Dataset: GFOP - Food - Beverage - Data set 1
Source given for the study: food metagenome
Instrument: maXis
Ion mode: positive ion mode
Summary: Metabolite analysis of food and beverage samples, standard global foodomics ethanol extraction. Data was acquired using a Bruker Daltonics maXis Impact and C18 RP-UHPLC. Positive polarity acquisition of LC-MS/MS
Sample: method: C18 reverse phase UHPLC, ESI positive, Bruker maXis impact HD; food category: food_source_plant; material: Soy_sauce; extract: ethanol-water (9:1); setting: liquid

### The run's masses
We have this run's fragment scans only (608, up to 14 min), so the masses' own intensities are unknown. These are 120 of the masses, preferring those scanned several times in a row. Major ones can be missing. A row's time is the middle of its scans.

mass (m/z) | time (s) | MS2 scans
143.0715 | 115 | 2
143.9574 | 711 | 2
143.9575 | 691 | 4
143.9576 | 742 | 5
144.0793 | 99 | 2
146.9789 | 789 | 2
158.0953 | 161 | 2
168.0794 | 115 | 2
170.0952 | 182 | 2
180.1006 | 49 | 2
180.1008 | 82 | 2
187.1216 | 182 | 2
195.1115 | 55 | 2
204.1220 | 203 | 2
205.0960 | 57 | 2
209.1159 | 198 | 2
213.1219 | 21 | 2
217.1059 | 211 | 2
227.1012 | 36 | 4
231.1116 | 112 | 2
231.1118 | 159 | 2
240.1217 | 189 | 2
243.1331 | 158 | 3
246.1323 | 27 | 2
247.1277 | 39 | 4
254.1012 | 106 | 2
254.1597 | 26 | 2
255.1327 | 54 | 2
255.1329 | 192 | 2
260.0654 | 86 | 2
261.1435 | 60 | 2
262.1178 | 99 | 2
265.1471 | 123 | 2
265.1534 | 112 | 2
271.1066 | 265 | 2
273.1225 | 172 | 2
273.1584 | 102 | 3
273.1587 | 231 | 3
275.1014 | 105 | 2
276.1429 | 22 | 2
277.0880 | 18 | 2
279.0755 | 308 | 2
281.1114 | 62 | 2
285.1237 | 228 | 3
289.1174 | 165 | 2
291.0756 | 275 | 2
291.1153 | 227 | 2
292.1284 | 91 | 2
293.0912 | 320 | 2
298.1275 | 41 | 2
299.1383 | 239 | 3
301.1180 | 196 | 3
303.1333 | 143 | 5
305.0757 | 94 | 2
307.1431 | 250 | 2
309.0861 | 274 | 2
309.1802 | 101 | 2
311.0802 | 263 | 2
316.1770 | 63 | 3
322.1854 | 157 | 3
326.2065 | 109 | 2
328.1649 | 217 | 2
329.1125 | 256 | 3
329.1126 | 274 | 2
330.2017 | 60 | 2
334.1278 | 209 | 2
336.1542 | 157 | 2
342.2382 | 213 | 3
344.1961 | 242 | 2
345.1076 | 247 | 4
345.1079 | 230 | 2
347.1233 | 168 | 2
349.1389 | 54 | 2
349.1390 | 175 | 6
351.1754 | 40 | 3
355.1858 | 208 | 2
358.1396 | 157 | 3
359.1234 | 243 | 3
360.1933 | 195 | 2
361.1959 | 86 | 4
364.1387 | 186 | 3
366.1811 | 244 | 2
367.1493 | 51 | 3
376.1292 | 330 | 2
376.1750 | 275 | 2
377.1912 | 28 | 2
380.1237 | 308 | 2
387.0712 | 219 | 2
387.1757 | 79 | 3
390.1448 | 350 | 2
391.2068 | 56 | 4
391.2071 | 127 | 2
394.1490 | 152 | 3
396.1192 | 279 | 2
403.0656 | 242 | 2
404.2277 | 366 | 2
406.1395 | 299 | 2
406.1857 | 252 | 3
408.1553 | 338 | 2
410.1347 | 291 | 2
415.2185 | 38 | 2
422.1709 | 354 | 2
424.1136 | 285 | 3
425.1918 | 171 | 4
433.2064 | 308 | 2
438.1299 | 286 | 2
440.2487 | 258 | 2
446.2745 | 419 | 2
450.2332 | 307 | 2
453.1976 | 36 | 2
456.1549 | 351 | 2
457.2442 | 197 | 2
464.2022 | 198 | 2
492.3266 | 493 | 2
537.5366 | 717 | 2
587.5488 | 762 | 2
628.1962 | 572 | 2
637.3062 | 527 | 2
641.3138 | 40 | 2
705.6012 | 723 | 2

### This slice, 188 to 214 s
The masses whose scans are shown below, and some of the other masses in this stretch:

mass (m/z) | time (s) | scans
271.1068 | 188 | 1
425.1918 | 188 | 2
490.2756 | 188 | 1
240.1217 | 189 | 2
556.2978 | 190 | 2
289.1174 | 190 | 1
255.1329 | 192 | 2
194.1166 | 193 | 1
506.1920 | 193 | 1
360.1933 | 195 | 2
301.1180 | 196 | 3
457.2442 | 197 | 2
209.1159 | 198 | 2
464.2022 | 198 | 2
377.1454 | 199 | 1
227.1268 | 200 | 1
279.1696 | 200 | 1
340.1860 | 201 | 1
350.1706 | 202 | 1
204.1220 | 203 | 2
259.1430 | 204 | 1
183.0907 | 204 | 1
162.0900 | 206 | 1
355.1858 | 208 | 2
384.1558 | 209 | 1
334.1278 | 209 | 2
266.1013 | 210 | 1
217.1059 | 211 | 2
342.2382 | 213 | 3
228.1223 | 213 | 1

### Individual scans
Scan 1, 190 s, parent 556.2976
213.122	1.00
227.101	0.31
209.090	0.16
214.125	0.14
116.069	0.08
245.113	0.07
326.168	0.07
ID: Fragments: 227.101 C10H15N2O4+, 213.122 C10H17N2O3+. Ion C25H42N5O9+, likely [M+H]+ of C25H41N5O9; structure open. (p = 0.98).
Chance of each structure for C25H41N5O9 [M+H]+: CC(=O)NC(C(=O)NC(C(=O)NC(C(=O)N1CCCC1C(=O)N1CCCC1C(=O)O)C(C)C)C(C)O)C(C)O (in silico), p=21% | not listed, p=79%

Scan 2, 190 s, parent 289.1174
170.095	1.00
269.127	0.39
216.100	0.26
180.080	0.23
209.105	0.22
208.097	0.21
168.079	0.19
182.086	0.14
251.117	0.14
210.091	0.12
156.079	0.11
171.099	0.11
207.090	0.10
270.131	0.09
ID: Assigned ions: 216.100 C13H14NO2+, 209.105 C14H13N2+, 180.080 C13H10N+, 170.095 C12H12N+, 168.079 C12H10N+, 156.079 C11H10N+. Ion C15H17N2O4+, likely [M+H]+ of C15H16N2O4; structure open. (p = 0.92).
Chance of each structure for C15H16N2O4 [M+H]+: O=C(O)CCC1NC(C(=O)O)Cc2c1[nH]c1ccccc21, p=41% | O=C(O)CCC1(C(=O)O)NCCc2c1[nH]c1ccccc21, p=11% | not listed, p=48%

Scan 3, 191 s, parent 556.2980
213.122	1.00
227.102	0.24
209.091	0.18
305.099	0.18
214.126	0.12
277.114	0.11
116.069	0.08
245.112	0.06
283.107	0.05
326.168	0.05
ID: Assigned ions: 227.102 C10H15N2O4+, 213.122 C10H17N2O3+. Ion C25H42N5O9+, likely [M+H]+ of C25H41N5O9; structure open. (p = 0.96).
Chance of each structure for C25H41N5O9 [M+H]+: CC(=O)NC(C(=O)NC(C(=O)NC(C(=O)N1CCCC1C(=O)N1CCCC1C(=O)O)C(C)C)C(C)O)C(C)O (in silico), p=21% | not listed, p=79%

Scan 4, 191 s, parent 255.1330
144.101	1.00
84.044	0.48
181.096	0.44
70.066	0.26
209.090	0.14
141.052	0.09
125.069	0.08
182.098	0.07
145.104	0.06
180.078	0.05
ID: Assigned ions: 209.090 C10H13N2O3+, 181.096 C9H13N2O2+, 144.101 C7H14NO2+, 84.044 C4H6NO+. Likely CCOC(=O)C1CCCN1C(=O)C1CCC(=O)N1 or a close isomer (C12H18N2O4, [M+H]+). (p = 0.70) Class: Carboxylic acids and derivatives.

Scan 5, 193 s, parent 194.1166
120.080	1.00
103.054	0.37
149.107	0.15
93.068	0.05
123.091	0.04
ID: Fragment formulas: 120.080 C8H10N+, 103.054 C8H7+. Composition C11H16NO2+; not identified further. May be an in-source fragment. (p = 1.00)

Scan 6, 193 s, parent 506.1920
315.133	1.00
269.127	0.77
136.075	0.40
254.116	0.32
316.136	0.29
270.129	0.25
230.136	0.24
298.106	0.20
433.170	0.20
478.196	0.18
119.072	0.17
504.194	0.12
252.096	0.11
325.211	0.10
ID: Fragments: 269.127 C16H17N2O2+, 136.075 C8H10NO+. Ion C27H28N3O7+, likely [M+H]+ of C27H27N3O7; structure open. (p = 0.96). Class: Carboxylic acids and derivatives.
Chance of each structure for C27H27N3O7 [M+H]+: NC1Cc2ccc(O)c(c2)Oc2ccc(cc2)CC(C(=O)O)NC(=O)C(Cc2ccc(O)cc2)NC1=O (in silico), p=14% | NC1Cc2ccc(cc2)Oc2cc(ccc2O)CC(C(=O)O)N=C(O)C(Cc2ccc(O)cc2)N=C1O (in silico), p=3% | not listed, p=83%

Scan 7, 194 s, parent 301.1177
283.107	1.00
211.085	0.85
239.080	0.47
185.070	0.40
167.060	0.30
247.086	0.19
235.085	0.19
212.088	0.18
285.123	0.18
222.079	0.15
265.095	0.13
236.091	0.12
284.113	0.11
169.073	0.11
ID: [M+H]+ of C16H16N2O4; best candidate, uncertain: 3,4,5-trihydroxy-1-(9H-pyrido[3,4-b]indol-1-yl)pentan-1-one, O=C(CC(O)C(O)CO)c1nccc2c1[nH]c1ccccc12. (p = 0.52). Class: Harmala alkaloids.
Chance of each structure for C16H16N2O4 [M+H]+: 3,4,5-trihydroxy-1-(9H-pyrido[3,4-b]indol-1-yl)pentan-1-one, O=C(CC(O)C(O)CO)c1nccc2c1[nH]c1ccccc12, p=52% | not listed, p=48%

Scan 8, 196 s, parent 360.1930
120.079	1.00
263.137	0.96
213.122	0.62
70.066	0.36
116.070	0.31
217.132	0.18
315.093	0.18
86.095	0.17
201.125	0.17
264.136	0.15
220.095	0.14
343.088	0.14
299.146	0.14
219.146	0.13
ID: Tentative formulas, best first: C17H31NO5P+, score 0.33; C16H30N3O4S+, score 0.11. Low-mass fragments fit 120.079 C8H10N+, 116.070 C5H10NO2+, 86.095 C5H12N+, 70.066 C4H8N+. Commonly read as 120.079 (phenylalanine immonium), 86.095 (leucine or isoleucine immonium), 70.066 (proline immonium), though other structures fit.

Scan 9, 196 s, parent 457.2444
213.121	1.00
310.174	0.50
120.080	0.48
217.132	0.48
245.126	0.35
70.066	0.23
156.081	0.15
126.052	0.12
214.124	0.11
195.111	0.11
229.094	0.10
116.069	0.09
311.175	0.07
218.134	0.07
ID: Assigned ions: 310.174 C15H24N3O4+, 245.126 C14H17N2O2+, 217.132 C13H17N2O+, 213.121 C10H17N2O3+, 156.081 C11H10N+, 120.080 C8H10N+. Ion C24H33N4O5+, likely [M+H]+ of C24H32N4O5; structure open. (p = 0.97). Class: Polypeptides.
Chance of each structure for C24H32N4O5 [M+H]+: NC(Cc1ccccc1)C(=O)N1CCCC1C(=O)N1CCCC1C(=O)N1CCCC1C(=O)O (in silico), p=22% | not listed, p=78%

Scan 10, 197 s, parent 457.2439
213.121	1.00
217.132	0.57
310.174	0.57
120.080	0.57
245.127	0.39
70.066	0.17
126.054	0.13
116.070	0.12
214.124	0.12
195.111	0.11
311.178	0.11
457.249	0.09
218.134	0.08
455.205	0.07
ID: Fragment formulas: 310.174 C15H24N3O4+, 217.132 C13H17N2O+, 213.121 C10H17N2O3+, 120.080 C8H10N+. Ion C24H33N4O5+, likely [M+H]+ of C24H32N4O5; structure open. (p = 0.98).
Chance of each structure for C24H32N4O5 [M+H]+: NC(Cc1ccccc1)C(=O)N1CCCC1C(=O)N1CCCC1C(=O)N1CCCC1C(=O)O (in silico), p=22% | not listed, p=78%

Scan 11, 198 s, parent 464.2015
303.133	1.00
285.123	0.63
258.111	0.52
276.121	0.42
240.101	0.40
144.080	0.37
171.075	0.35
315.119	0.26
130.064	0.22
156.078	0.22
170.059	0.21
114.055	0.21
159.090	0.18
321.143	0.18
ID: Peaks explained: 303.133 C16H19N2O4+, 285.123 C16H17N2O3+, 276.121 C15H18NO4+, 258.111 C15H16NO3+. Ion C22H30N3O8+, likely [M+H]+ of C22H29N3O8; structure open. (p = 0.91).
Chance of each structure for C22H29N3O8 [M+H]+: O=C(CNC(Cc1c[nH]c2ccccc12)C(=O)N1CCCC1C(=O)O)C(O)C(O)C(O)CO (in silico), p=8% | NC(Cc1cn(C2OC(CO)C(O)C(O)C2O)c2ccccc12)C(=O)N1CCCC1C(=O)O (in silico), p=3% | not listed, p=89%

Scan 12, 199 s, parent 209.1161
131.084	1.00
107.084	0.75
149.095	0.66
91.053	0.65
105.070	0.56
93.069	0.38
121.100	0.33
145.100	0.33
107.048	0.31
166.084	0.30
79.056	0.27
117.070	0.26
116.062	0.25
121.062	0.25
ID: Peaks explained: 131.084 C10H11+, 107.084 C8H11+. Composition C12H17O3+; not identified further. (p = 1.00)

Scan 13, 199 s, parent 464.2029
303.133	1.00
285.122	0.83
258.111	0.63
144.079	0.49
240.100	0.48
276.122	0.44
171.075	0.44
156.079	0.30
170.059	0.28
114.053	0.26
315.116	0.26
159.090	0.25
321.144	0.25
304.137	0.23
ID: Assigned product ions: 303.133 C16H19N2O4+, 285.122 C16H17N2O3+, 276.122 C15H18NO4+, 258.111 C15H16NO3+, 240.100 C15H14NO2+, 144.079 C10H10N+. Ion C22H30N3O8+, likely [M+H]+ of C22H29N3O8; structure open. (p = 0.91).
Chance of each structure for C22H29N3O8 [M+H]+: O=C(CNC(Cc1c[nH]c2ccccc12)C(=O)N1CCCC1C(=O)O)C(O)C(O)C(O)CO (in silico), p=8% | NC(Cc1cn(C2OC(CO)C(O)C(O)C2O)c2ccccc12)C(=O)N1CCCC1C(=O)O (in silico), p=3% | not listed, p=89%

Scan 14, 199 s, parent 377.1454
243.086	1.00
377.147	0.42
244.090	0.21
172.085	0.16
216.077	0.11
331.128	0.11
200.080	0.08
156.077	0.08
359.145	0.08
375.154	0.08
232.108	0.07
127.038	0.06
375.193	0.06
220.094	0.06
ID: Fragments: 220.094 C12H14NO3+, 200.080 C11H10N3O+, 172.085 C10H10N3+, 127.038 C6H7O3+. Likely Riboflavin, Cc1cc2nc3c(=O)[nH]c(=O)nc-3n(CC(O)C(O)C(O)CO)c2cc1C (C17H20N4O6, [M+H]+). (p = 0.79). Class: Pteridines and derivatives.
Chance of each structure for C17H20N4O6 [M+H]+: Riboflavin, Cc1cc2nc3c(=O)[nH]c(=O)nc-3n(CC(O)C(O)C(O)CO)c2cc1C, p=79% | Cc1cc2nc3[nH]c(=O)n(CC(O)C(O)C(O)CO)c(=O)c3nc2cc1C, p=6% | Cc1ccc2c(nc3c(=O)[nH]c(=O)nc-3n2CC(O)C(O)C(O)CO)c1C, p=5% | not listed, p=10%

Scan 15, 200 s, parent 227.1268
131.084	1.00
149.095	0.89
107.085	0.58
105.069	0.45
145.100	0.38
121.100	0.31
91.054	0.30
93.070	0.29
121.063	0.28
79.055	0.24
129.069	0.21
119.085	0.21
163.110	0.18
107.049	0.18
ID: Fragment formulas: 149.095 C10H13O+, 145.100 C11H13+, 131.084 C10H11+, 121.100 C9H13+, 107.085 C8H11+, 105.069 C8H9+. C12H18O4, seen as [M+H]+. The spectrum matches 12-hydroxyjasmonic acid, O=C(O)CC1CCC(=O)C1CC=CCCO (MSI level 2). (Lipids and lipid-like molecules / Fatty Acyls)

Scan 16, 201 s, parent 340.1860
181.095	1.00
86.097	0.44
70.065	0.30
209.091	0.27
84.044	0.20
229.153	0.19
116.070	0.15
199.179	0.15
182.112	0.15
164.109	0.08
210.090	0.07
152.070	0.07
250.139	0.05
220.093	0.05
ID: Assigned ions: 181.095 C9H13N2O2+, 86.097 C5H12N+. Ion C16H26N3O5+, likely [M+H]+ of C16H25N3O5; structure open. (p = 0.88).
Chance of each structure for C16H25N3O5 [M+H]+: CCC(C)C(NC(=O)C1CCCN1C(=O)C1CCC(=O)N1)C(=O)O (in silico), p=6% | CC(C)CC(NC(=O)C1CCCN1C(=O)C1CCC(=O)N1)C(=O)O (in silico), p=4% | not listed, p=90%

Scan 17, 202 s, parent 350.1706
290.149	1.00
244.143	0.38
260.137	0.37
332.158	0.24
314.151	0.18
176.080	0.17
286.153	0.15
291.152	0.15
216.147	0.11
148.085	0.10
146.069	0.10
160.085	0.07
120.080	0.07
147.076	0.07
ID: Assigned ions: 290.149 C15H20N3O3+, 244.143 C14H18N3O+. Ion C17H24N3O5+, likely [M+H]+ of C17H23N3O5; structure open. (p = 0.95)

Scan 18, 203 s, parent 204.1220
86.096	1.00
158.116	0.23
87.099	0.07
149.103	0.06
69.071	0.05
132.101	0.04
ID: Peaks explained: 158.116 C8H16NO2+, 132.101 C6H14NO2+, 86.096 C5H12N+. Composition C9H18NO4+; not identified further. (p = 1.00) Class: Carboxylic acids and derivatives.

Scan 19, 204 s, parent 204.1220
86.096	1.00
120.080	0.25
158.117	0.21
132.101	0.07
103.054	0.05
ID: Peaks explained: 120.080 C8H10N+, 86.096 C5H12N+. Composition C9H18NO4+; not identified further. (p = 1.00) Class: Carboxylic acids and derivatives.

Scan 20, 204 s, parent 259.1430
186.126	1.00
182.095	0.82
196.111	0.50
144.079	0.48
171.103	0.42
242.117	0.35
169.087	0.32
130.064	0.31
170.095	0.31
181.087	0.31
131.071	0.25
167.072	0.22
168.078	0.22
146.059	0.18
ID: Assigned product ions: 196.111 C14H14N+, 186.126 C13H16N+, 182.095 C13H12N+, 170.095 C12H12N+, 144.079 C10H10N+, 130.064 C9H8N+. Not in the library, but it fragments like 1-Ethyl-2,3,4,9-tetrahydro-1H-beta-carboline-3-carboxylic acid (CCC1NC(C(=O)O)Cc2c1[nH]c1ccccc21) offset by +14.0157 = +CH2. Ion C15H19N2O2+, neutral C15H18N2O2. Treat the relationship as a lead only.

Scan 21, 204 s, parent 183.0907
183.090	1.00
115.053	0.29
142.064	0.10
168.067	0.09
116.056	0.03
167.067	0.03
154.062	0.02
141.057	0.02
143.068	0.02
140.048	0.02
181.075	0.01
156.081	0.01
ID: Assigned ions: 142.064 C10H8N+, 140.048 C10H6N+, 115.053 C9H7+. Composition C12H11N2+; not identified further. (p = 1.00) Class: Harmala alkaloids.

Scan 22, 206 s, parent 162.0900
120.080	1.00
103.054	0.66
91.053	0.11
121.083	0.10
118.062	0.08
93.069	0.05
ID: Ion C10H12NO+, likely [M+H]+ of C10H11NO; structure open. (p = 0.72)

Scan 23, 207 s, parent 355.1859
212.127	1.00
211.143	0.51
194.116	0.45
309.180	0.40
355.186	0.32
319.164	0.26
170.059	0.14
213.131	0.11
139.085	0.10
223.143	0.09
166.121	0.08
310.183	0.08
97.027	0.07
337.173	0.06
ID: Peaks explained: 212.127 C11H18NO3+, 211.143 C11H19N2O2+. Composition C17H27N2O6+; not identified further. (p = 0.95).
Chance of each structure for C17H26N2O6 [M+H]+: CC(C)CC1C(=O)N2CCCC2C2(O)OC(C(=O)O)(C(C)C)C(=O)N12, p=14% | O=C(O)CC=CCC(=O)NCCCCCNC(=O)CC=CCC(=O)O (in silico), p=3% | not listed, p=83%

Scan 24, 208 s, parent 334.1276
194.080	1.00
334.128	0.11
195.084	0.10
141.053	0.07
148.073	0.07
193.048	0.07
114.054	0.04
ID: Assigned product ions: 194.080 C10H12NO3+, 193.048 C10H9O4+, 148.073 C9H10NO+, 141.053 C7H9O3+, 114.054 C5H8NO2+. Ion C17H20NO6+, likely [M+H]+ of C17H19NO6; structure open. (p = 0.91)

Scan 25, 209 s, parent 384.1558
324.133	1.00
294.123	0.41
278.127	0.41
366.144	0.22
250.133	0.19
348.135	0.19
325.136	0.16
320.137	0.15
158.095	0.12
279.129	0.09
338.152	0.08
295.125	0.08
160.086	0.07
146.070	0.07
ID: Assigned product ions: 324.133 C18H18N3O3+, 278.127 C17H16N3O+. Best ion formula, uncertain: C20H22N3O5+. (p = 0.59)

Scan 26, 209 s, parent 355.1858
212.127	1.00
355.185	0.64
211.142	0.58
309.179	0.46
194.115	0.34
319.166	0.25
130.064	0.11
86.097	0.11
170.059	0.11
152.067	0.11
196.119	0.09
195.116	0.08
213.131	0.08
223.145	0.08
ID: Fragments: 309.179 C16H25N2O4+, 212.127 C11H18NO3+, 211.142 C11H19N2O2+, 194.115 C11H16NO2+, 170.059 C11H8NO+, 130.064 C9H8N+. Composition C17H27N2O6+; not identified further. (p = 0.95).
Chance of each structure for C17H26N2O6 [M+H]+: CC(C)CC1C(=O)N2CCCC2C2(O)OC(C(=O)O)(C(C)C)C(=O)N12, p=14% | O=C(O)CC=CCC(=O)NCCCCCNC(=O)CC=CCC(=O)O (in silico), p=3% | not listed, p=83%

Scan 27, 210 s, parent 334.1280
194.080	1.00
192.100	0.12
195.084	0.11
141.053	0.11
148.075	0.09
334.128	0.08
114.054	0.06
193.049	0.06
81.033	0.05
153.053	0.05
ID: Fragment formulas: 194.080 C10H12NO3+, 192.100 C11H14NO2+, 148.075 C9H10NO+, 141.053 C7H9O3+. Ion C17H20NO6+, likely [M+H]+ of C17H19NO6; structure open. (p = 0.90)

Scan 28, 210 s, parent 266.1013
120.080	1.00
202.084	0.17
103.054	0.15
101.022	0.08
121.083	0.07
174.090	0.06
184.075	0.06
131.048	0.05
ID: Assigned ions: 202.084 C12H12NO2+, 120.080 C8H10N+. [M+H]+ of C13H15NO5; best candidate, uncertain: N-succinyl-phenylalanine, O=C(O)CCC(=O)NC(Cc1ccccc1)C(=O)O. (p = 0.70). Class: Carboxylic acids and derivatives.
Chance of each structure for C13H15NO5 [M+H]+: N-succinyl-phenylalanine, O=C(O)CCC(=O)NC(Cc1ccccc1)C(=O)O, p=70% | not listed, p=30%

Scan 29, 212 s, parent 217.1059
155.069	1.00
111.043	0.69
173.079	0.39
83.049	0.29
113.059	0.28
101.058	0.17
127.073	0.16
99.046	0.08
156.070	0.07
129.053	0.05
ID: Assigned product ions: 173.079 C8H13O4+, 155.069 C8H11O3+, 113.059 C6H9O2+, 111.043 C6H7O2+, 101.058 C5H9O2+, 83.049 C5H7O+. [M+H]+ of C10H16O5; best candidate, uncertain: Lactone G (AA-DEG), O=C1CCCCC(=O)OCCOCCO1. (p = 0.61).
Chance of each structure for C10H16O5 [M+H]+: Lactone G (AA-DEG), O=C1CCCCC(=O)OCCOCCO1, p=61% | not listed, p=39%

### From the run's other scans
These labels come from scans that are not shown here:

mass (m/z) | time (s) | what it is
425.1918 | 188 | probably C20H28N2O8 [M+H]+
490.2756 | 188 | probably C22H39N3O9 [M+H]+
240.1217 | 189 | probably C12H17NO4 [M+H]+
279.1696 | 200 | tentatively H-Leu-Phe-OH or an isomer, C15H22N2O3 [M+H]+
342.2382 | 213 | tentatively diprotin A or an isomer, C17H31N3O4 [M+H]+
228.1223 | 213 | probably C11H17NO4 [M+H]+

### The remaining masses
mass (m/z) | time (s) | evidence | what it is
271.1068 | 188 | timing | probably [M+H-H2O]+ of the molecule that gives 289.1174 (C15H16N2O4)
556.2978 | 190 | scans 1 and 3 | probably C25H41N5O9 [M+H]+
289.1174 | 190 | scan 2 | probably C15H16N2O4 [M+H]+
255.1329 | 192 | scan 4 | likely CCOC(=O)C1CCCN1C(=O)C1CCC(=O)N1 or an isomer, C12H18N2O4 [M+H]+
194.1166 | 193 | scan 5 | C11H16NO2+
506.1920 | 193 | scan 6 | probably C27H27N3O7 [M+H]+
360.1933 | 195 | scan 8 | unknown
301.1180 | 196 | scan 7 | tentatively 3,4,5-trihydroxy-1-(9H-pyrido[3,4-b]indol-1-yl)pentan-1-one, C16H16N2O4 [M+H]+
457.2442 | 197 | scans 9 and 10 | probably C24H32N4O5 [M+H]+
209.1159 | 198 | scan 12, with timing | probably [M+H-H2O]+ of the molecule that gives 227.1268 (putatively 12-hydroxyjasmonic acid)
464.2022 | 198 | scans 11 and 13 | probably C22H29N3O8 [M+H]+
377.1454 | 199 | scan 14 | likely Riboflavin, C17H20N4O6 [M+H]+
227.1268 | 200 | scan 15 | putatively 12-hydroxyjasmonic acid, C12H18O4 [M+H]+
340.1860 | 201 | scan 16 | probably C16H25N3O5 [M+H]+
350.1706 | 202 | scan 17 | probably C17H23N3O5 [M+H]+
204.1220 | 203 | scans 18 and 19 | C9H18NO4+
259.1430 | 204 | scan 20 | C15H19N2O2+
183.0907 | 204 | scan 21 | C12H11N2+
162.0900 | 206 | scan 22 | probably C10H11NO [M+H]+
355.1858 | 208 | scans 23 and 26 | C17H27N2O6+
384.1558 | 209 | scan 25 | tentatively C20H22N3O5+
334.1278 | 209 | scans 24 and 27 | probably C17H19NO6 [M+H]+
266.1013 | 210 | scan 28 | tentatively N-succinyl-phenylalanine, C13H15NO5 [M+H]+
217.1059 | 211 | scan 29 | tentatively Lactone G (AA-DEG), C10H16O5 [M+H]+, usually a lab contaminant

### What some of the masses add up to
- At 190 s, 2 masses probably come from one molecule, C15H16N2O4: 289.1174 [M+H]+ and 271.1068 [M+H-H2O]+.
- At 200 s, 2 masses probably come from one molecule, putatively 12-hydroxyjasmonic acid (C12H18O4): 227.1268 [M+H]+ and 209.1159 [M+H-H2O]+.